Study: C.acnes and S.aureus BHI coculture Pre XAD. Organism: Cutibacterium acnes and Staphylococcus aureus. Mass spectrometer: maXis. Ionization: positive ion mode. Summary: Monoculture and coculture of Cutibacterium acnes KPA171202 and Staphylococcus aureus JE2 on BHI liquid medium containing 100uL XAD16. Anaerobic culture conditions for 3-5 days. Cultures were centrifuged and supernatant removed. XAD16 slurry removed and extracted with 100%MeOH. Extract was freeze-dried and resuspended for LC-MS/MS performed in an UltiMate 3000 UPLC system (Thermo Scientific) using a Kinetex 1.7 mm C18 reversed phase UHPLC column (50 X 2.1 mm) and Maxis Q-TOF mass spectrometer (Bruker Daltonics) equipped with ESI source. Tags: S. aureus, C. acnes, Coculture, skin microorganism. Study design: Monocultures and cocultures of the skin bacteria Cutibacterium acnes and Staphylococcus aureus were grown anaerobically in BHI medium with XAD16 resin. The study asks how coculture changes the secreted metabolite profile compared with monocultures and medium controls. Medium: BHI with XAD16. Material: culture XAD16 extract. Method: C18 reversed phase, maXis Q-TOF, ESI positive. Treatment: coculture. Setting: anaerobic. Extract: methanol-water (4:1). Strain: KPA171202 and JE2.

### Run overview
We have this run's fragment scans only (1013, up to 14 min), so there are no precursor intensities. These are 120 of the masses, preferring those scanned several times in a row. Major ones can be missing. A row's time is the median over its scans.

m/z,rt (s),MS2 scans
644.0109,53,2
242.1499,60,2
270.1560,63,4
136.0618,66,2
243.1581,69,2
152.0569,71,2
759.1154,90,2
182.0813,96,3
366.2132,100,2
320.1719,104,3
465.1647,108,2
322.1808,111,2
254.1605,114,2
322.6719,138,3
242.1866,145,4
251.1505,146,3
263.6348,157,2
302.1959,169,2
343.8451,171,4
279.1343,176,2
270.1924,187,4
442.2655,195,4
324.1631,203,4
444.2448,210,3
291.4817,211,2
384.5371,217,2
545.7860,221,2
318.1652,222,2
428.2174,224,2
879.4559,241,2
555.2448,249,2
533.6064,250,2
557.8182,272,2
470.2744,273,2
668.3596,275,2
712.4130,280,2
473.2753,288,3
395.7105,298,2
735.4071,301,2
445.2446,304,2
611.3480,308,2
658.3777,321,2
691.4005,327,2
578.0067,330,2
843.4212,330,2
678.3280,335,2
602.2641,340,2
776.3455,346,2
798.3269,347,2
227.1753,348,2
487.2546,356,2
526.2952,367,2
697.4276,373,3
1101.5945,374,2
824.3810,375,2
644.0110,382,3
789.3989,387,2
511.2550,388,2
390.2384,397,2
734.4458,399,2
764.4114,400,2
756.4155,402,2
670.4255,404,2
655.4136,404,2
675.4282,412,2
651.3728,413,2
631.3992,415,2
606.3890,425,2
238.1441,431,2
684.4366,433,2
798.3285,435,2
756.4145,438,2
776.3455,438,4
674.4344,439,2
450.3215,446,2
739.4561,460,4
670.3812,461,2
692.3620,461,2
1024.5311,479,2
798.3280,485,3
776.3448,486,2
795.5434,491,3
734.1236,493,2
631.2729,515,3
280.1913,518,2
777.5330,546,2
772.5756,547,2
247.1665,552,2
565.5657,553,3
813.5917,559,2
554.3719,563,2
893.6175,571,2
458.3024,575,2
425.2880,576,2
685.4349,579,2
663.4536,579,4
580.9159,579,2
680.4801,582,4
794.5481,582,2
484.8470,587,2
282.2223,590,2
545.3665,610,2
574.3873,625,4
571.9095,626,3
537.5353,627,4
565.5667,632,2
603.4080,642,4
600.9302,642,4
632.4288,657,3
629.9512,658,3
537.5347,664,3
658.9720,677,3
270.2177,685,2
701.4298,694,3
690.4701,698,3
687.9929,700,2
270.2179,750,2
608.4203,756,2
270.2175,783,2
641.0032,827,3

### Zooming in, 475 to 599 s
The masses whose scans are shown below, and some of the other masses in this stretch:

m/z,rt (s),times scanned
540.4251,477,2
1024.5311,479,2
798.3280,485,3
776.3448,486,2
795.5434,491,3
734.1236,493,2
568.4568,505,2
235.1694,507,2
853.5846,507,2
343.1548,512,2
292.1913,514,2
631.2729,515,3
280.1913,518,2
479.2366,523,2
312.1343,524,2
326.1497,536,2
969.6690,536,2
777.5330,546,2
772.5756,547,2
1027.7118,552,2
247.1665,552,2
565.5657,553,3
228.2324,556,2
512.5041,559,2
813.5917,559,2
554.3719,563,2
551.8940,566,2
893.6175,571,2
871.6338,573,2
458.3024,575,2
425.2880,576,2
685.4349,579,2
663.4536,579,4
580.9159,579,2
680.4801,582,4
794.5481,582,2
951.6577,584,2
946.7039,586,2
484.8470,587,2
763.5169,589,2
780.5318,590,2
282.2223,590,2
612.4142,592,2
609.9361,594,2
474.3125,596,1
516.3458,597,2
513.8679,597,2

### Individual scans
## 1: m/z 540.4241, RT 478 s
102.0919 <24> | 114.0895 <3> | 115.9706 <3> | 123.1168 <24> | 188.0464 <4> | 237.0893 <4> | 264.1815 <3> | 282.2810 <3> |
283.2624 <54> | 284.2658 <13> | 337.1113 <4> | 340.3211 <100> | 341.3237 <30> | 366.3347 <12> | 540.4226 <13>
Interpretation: Assigned product ions: 340.3211 C21H42NO2+, 283.2624 C18H35O2+, 123.1168 C9H15+, 102.0919 C5H12NO+. Ion C31H58NO6+, likely [M+H]+ of C31H57NO6; structure open. (p = 0.79).
Structure candidates for C31H57NO6 [M+H]+, most likely first:
- CCCCCCCCCCCCCCCC(=O)OCCN1C(C)(C)CC(OC(=O)CCC(=O)O)CC1(C)C (in silico): 23%
- none of these: 77%

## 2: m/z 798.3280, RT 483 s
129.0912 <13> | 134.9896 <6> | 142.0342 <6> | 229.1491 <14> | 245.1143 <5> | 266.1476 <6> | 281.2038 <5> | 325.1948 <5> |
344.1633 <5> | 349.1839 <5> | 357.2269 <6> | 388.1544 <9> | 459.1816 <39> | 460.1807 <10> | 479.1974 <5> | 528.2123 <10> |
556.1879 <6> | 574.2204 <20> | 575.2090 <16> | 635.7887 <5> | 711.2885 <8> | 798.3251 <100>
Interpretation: Ion C35H49N7NaO13+, likely [M+Na]+ of C35H49N7O13; structure open. (p = 0.87) Likely class: Polypeptides. This ion alone may not settle the call.

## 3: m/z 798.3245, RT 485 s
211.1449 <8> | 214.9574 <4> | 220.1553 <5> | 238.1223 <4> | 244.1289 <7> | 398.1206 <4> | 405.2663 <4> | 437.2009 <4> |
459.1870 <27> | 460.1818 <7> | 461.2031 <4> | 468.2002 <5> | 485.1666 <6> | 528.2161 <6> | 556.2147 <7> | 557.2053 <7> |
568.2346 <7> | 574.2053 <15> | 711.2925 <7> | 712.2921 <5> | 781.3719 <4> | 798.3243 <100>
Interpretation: Ion C35H49N7NaO13+, likely [M+Na]+ of C35H49N7O13; structure open. (p = 0.85) Likely class: Polypeptides. This ion alone may not settle the call.

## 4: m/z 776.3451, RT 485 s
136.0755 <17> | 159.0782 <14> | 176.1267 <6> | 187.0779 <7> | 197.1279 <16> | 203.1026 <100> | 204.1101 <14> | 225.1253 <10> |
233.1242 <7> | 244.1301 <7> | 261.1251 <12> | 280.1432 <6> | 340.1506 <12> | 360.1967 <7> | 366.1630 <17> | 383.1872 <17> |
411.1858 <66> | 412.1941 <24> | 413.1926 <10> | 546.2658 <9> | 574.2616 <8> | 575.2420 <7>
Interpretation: Comes out with scan 2, and the two masses fit one molecule, C35H49N7O13, as [M+Na]+ there and [M+H]+ here. So this ion is probably C35H50N7O13+.

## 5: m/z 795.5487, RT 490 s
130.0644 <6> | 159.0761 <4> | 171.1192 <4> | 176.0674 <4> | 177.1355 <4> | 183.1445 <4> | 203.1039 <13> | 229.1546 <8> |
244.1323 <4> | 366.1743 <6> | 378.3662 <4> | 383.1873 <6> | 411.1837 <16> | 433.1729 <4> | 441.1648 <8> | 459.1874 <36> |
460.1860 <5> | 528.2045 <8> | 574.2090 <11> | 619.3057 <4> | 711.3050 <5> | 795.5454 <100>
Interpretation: Fragments with one fitting formula: 159.0761 C6H11N2O3+, 130.0644 C9H8N+.

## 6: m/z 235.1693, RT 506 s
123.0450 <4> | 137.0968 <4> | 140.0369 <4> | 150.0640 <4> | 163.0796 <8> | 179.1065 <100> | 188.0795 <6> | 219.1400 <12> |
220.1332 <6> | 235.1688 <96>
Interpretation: Likely 3,5-Ditert-butyl-4-hydroxybenzaldehyde, CC(C)(C)c1cc(C=O)cc(C(C)(C)C)c1O (C15H22O2, [M+H]+). This scan alone may not settle the call. (p = 0.85).
Structure candidates for C15H22O2 [M+H]+, most likely first:
- 3,5-Ditert-butyl-4-hydroxybenzaldehyde, CC(C)(C)c1cc(C=O)cc(C(C)(C)C)c1O: 85%
- 3,5-Di-tert-butylsalicylaldehyde, CC(C)(C)c1cc(C=O)c(O)c(C(C)(C)C)c1: 4%
- none of these: 11%

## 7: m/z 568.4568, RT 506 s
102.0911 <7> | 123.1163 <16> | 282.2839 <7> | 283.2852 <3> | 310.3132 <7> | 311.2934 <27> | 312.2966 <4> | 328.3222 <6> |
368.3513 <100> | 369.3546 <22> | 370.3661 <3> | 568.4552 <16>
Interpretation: Fragment formulas: 368.3513 C23H46NO2+, 328.3222 C20H42NO2+, 311.2934 C20H39O2+, 123.1163 C9H15+, 102.0911 C5H12NO+. Ion C33H62NO6+, likely [M+H]+ of C33H61NO6; structure open. (p = 0.82).
Structure candidates for C33H61NO6 [M+H]+, most likely first:
- CCCCCCCCCCCCCCCCCC(=O)OCCN1C(C)(C)CC(OC(=O)CCC(=O)O)CC1(C)C (in silico): 21%
- none of these: 79%

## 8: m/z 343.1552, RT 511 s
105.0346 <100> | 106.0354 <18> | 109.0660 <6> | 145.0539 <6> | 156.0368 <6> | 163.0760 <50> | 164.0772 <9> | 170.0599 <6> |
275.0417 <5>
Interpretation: Best ion formula, uncertain: C20H23O5+. This ion alone may not settle the call. (p = 0.68)

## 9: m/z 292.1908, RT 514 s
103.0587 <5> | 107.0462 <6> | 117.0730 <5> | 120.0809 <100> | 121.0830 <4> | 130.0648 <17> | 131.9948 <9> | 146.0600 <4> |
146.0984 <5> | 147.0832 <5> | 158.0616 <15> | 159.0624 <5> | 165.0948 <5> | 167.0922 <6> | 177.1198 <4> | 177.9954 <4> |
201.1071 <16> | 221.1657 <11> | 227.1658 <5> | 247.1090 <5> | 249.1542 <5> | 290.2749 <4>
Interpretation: Ion C17H26NO3+, likely [M+H]+ of C17H25NO3; structure open. (p = 0.92) Likely class: Carboxylic acids and derivatives. This scan alone may not settle the call.

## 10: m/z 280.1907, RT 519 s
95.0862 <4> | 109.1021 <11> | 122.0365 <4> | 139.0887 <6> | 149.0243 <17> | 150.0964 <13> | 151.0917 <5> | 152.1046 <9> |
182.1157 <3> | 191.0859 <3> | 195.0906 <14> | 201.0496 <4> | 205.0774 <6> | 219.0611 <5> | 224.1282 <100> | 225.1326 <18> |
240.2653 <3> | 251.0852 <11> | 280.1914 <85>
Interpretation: Best ion formula, uncertain: C16H26NO3+. This scan alone may not settle the call. (p = 0.78)

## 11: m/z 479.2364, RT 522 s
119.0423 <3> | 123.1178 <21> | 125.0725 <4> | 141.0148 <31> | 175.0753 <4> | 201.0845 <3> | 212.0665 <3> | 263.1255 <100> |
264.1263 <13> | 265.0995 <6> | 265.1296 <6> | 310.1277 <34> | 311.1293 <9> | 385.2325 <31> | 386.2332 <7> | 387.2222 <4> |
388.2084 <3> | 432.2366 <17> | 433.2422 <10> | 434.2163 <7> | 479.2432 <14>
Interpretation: Ion C22H36N2NaO8+, likely [M+Na]+ of C22H36N2O8; structure open. (p = 0.88)

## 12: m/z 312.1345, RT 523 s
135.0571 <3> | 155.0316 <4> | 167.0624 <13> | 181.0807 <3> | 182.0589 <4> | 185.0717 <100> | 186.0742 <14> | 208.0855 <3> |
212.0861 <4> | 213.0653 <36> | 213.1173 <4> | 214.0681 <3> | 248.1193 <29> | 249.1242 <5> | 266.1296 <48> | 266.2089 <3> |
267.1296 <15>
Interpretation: [M+H]+ of C17H17N3O3; best candidate, uncertain: CC(C)C(NC(=O)c1cc2c(cn1)[nH]c1ccccc12)C(=O)O. (p = 0.56).
Structure candidates for C17H17N3O3 [M+H]+, most likely first:
- CC(C)C(NC(=O)c1cc2c(cn1)[nH]c1ccccc12)C(=O)O: 56%
- CC(C)C(NC(=O)c1nccc2c1[nH]c1ccccc12)C(=O)O (in silico): 5%
- none of these: 39%

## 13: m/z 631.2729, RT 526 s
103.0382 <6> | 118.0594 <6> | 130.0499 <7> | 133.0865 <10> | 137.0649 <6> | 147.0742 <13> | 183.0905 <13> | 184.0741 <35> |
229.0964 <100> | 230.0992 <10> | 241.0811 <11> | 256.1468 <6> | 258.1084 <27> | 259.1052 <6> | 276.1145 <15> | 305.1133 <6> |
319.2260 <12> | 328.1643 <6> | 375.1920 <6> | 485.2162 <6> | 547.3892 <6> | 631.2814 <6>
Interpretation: Fragments with one fitting formula: 133.0865 C6H13O3+, 130.0499 C5H8NO3+, 103.0382 C4H7O3+.

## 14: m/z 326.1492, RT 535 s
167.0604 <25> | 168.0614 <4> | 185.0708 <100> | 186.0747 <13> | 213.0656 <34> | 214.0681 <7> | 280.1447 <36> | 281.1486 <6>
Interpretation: Assigned ions: 280.1447 C17H18N3O+, 185.0708 C11H9N2O+. Tentatively CC(C)CC(NC(=O)c1cc2c(cn1)[nH]c1ccccc12)C(=O)O or a related isomer (C18H19N3O3, [M+H]+). (p = 0.52) Likely class: Carboxylic acids and derivatives.

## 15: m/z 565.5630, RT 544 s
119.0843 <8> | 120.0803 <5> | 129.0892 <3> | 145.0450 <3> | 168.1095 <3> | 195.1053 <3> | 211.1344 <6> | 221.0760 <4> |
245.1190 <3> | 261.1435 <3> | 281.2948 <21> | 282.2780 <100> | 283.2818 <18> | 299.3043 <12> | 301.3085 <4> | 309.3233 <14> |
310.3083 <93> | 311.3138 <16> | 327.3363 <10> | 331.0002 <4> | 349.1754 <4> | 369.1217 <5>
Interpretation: Ion formula C36H73N2O2+; adduct and structure open. This scan alone may not settle the call.

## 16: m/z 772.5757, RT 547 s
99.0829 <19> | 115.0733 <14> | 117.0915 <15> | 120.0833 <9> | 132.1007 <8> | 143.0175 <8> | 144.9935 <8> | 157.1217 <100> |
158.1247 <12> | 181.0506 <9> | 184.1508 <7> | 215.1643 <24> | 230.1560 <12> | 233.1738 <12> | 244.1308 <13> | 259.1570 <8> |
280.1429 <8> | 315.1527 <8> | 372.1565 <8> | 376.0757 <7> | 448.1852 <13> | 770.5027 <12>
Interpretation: Fragments with one fitting formula: 117.0915 C6H13O2+.

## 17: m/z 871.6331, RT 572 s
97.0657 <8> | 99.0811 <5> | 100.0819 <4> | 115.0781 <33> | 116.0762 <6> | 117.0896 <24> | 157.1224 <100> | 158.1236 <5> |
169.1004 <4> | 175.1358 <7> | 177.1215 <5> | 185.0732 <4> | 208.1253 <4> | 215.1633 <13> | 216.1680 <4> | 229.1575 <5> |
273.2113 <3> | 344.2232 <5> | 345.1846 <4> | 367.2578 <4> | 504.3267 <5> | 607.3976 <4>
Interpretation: Fragments with one fitting formula: 99.0811 C6H11O+, 97.0657 C6H9O+.

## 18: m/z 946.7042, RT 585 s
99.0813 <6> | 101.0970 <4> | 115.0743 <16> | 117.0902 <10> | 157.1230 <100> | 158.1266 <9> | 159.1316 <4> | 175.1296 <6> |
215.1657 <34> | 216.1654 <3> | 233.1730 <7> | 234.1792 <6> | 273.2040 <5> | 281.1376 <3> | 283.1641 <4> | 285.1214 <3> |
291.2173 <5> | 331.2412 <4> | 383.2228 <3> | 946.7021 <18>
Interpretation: Fragments with one fitting formula: 157.1230 C9H17O2+, 99.0813 C6H11O+.

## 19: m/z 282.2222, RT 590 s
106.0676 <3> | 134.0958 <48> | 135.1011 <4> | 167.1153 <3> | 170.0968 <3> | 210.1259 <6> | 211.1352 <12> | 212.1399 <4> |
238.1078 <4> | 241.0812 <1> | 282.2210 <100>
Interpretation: Ion C20H28N+, likely [M+H]+ of C20H27N; structure open. This scan alone may not settle the call. (p = 0.81).
Structure candidates for C20H27N [M+H]+, most likely first:
- N-phenyl-4-(2,4,4-trimethylpentan-2-yl)aniline, CC(C)(C)CC(C)(C)c1ccc(Nc2ccccc2)cc1: 17%
- DBDPA, CC(C)(C)c1ccc(Nc2ccc(C(C)(C)C)cc2)cc1: 13%
- N-butan-2-yl-2,4,6-trimethyl-N-(4-methylphenyl)aniline, CCC(C)N(c1ccc(C)cc1)c1c(C)cc(C)cc1C: 4%
- none of these: 66%

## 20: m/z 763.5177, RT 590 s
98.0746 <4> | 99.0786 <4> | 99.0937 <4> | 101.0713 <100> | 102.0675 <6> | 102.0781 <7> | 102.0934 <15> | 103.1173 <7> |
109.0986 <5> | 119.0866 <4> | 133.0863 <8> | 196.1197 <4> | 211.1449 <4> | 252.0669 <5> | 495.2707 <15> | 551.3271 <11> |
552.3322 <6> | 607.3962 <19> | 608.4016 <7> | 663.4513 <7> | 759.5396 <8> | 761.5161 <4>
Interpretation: Fragments with one fitting formula: 133.0863 C6H13O3+, 101.0713 C4H9N2O+.

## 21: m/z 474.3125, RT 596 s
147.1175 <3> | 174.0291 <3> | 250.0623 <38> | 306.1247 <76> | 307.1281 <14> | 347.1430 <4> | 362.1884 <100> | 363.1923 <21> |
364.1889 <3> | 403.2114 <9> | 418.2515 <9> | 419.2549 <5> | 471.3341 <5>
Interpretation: Best ion formula, uncertain: C28H45NO3P+. (p = 0.72).
Structure candidates for C28H44NO3P [M+H]+, most likely first:
- CC(C)(C)c1ccc(OP(N)(=O)Oc2ccc(C(C)(C)C)cc2C(C)(C)C)c(C(C)(C)C)c1 (in silico): 18%
- none of these: 82%

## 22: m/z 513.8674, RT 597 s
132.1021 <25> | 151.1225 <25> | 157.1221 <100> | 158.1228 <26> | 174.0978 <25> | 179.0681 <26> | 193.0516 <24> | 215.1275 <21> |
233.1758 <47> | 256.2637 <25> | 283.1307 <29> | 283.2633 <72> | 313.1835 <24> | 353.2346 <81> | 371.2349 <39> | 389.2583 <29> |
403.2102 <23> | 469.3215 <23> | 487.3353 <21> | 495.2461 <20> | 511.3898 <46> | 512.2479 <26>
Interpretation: Fragments with one fitting formula: 151.1225 C9H15N2+.

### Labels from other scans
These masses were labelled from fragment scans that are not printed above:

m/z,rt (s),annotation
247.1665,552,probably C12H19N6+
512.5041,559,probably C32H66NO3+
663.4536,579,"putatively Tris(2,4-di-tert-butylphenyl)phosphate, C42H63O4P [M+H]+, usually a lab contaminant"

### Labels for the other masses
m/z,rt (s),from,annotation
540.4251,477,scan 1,probably C31H57NO6 [M+H]+
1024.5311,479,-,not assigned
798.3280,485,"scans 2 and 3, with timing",probably [M+Na]+ of the molecule that gives 776.3448 (C35H49N7O13)
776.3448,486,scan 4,probably C35H49N7O13 [M+H]+
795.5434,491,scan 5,not assigned
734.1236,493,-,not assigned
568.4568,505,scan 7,probably C33H61NO6 [M+H]+
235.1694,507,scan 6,"likely 3,5-Ditert-butyl-4-hydroxybenzaldehyde, C15H22O2 [M+H]+, usually a lab contaminant"
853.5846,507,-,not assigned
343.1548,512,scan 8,tentatively C20H23O5+
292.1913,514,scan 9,probably C17H25NO3 [M+H]+
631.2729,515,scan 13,not assigned
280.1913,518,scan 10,tentatively C16H26NO3+
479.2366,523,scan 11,probably C22H36N2O8 [M+Na]+
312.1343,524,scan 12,"tentatively CC(C)C(NC(=O)c1cc2c(cn1)[nH]c1ccccc12)C(=O)O, C17H17N3O3 [M+H]+"
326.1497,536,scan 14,"tentatively CC(C)CC(NC(=O)c1cc2c(cn1)[nH]c1ccccc12)C(=O)O or an isomer, C18H19N3O3 [M+H]+"
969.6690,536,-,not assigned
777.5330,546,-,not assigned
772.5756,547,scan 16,not assigned
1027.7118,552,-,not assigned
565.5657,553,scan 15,probably C36H73N2O2+
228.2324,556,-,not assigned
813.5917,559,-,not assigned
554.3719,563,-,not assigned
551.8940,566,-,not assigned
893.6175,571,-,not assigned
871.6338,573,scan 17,not assigned
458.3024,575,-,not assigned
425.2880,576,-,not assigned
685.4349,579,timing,"probably [M+Na]+ of the molecule that gives 663.4536 (putatively Tris(2,4-di-tert-butylphenyl)phosphate), usually a lab contaminant"
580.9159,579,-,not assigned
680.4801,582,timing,"probably [M+NH4]+ of the molecule that gives 663.4536 (putatively Tris(2,4-di-tert-butylphenyl)phosphate), usually a lab contaminant"
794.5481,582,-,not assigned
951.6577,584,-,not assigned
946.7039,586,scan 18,not assigned
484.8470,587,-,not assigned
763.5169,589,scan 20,not assigned
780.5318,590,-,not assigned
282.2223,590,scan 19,probably C20H27N [M+H]+
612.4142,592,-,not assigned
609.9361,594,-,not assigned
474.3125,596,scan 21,tentatively C28H45NO3P+
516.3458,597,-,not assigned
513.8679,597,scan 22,not assigned

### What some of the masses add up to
- At 486 s, 2 masses probably come from one molecule, C35H49N7O13: 776.3448 [M+H]+ and 798.3280 [M+Na]+.
- At 579 s, 3 masses probably come from one molecule, putatively Tris(2,4-di-tert-butylphenyl)phosphate (C42H63O4P), usually a lab contaminant: 663.4536 [M+H]+, 685.4349 [M+Na]+ and 680.4801 [M+NH4]+.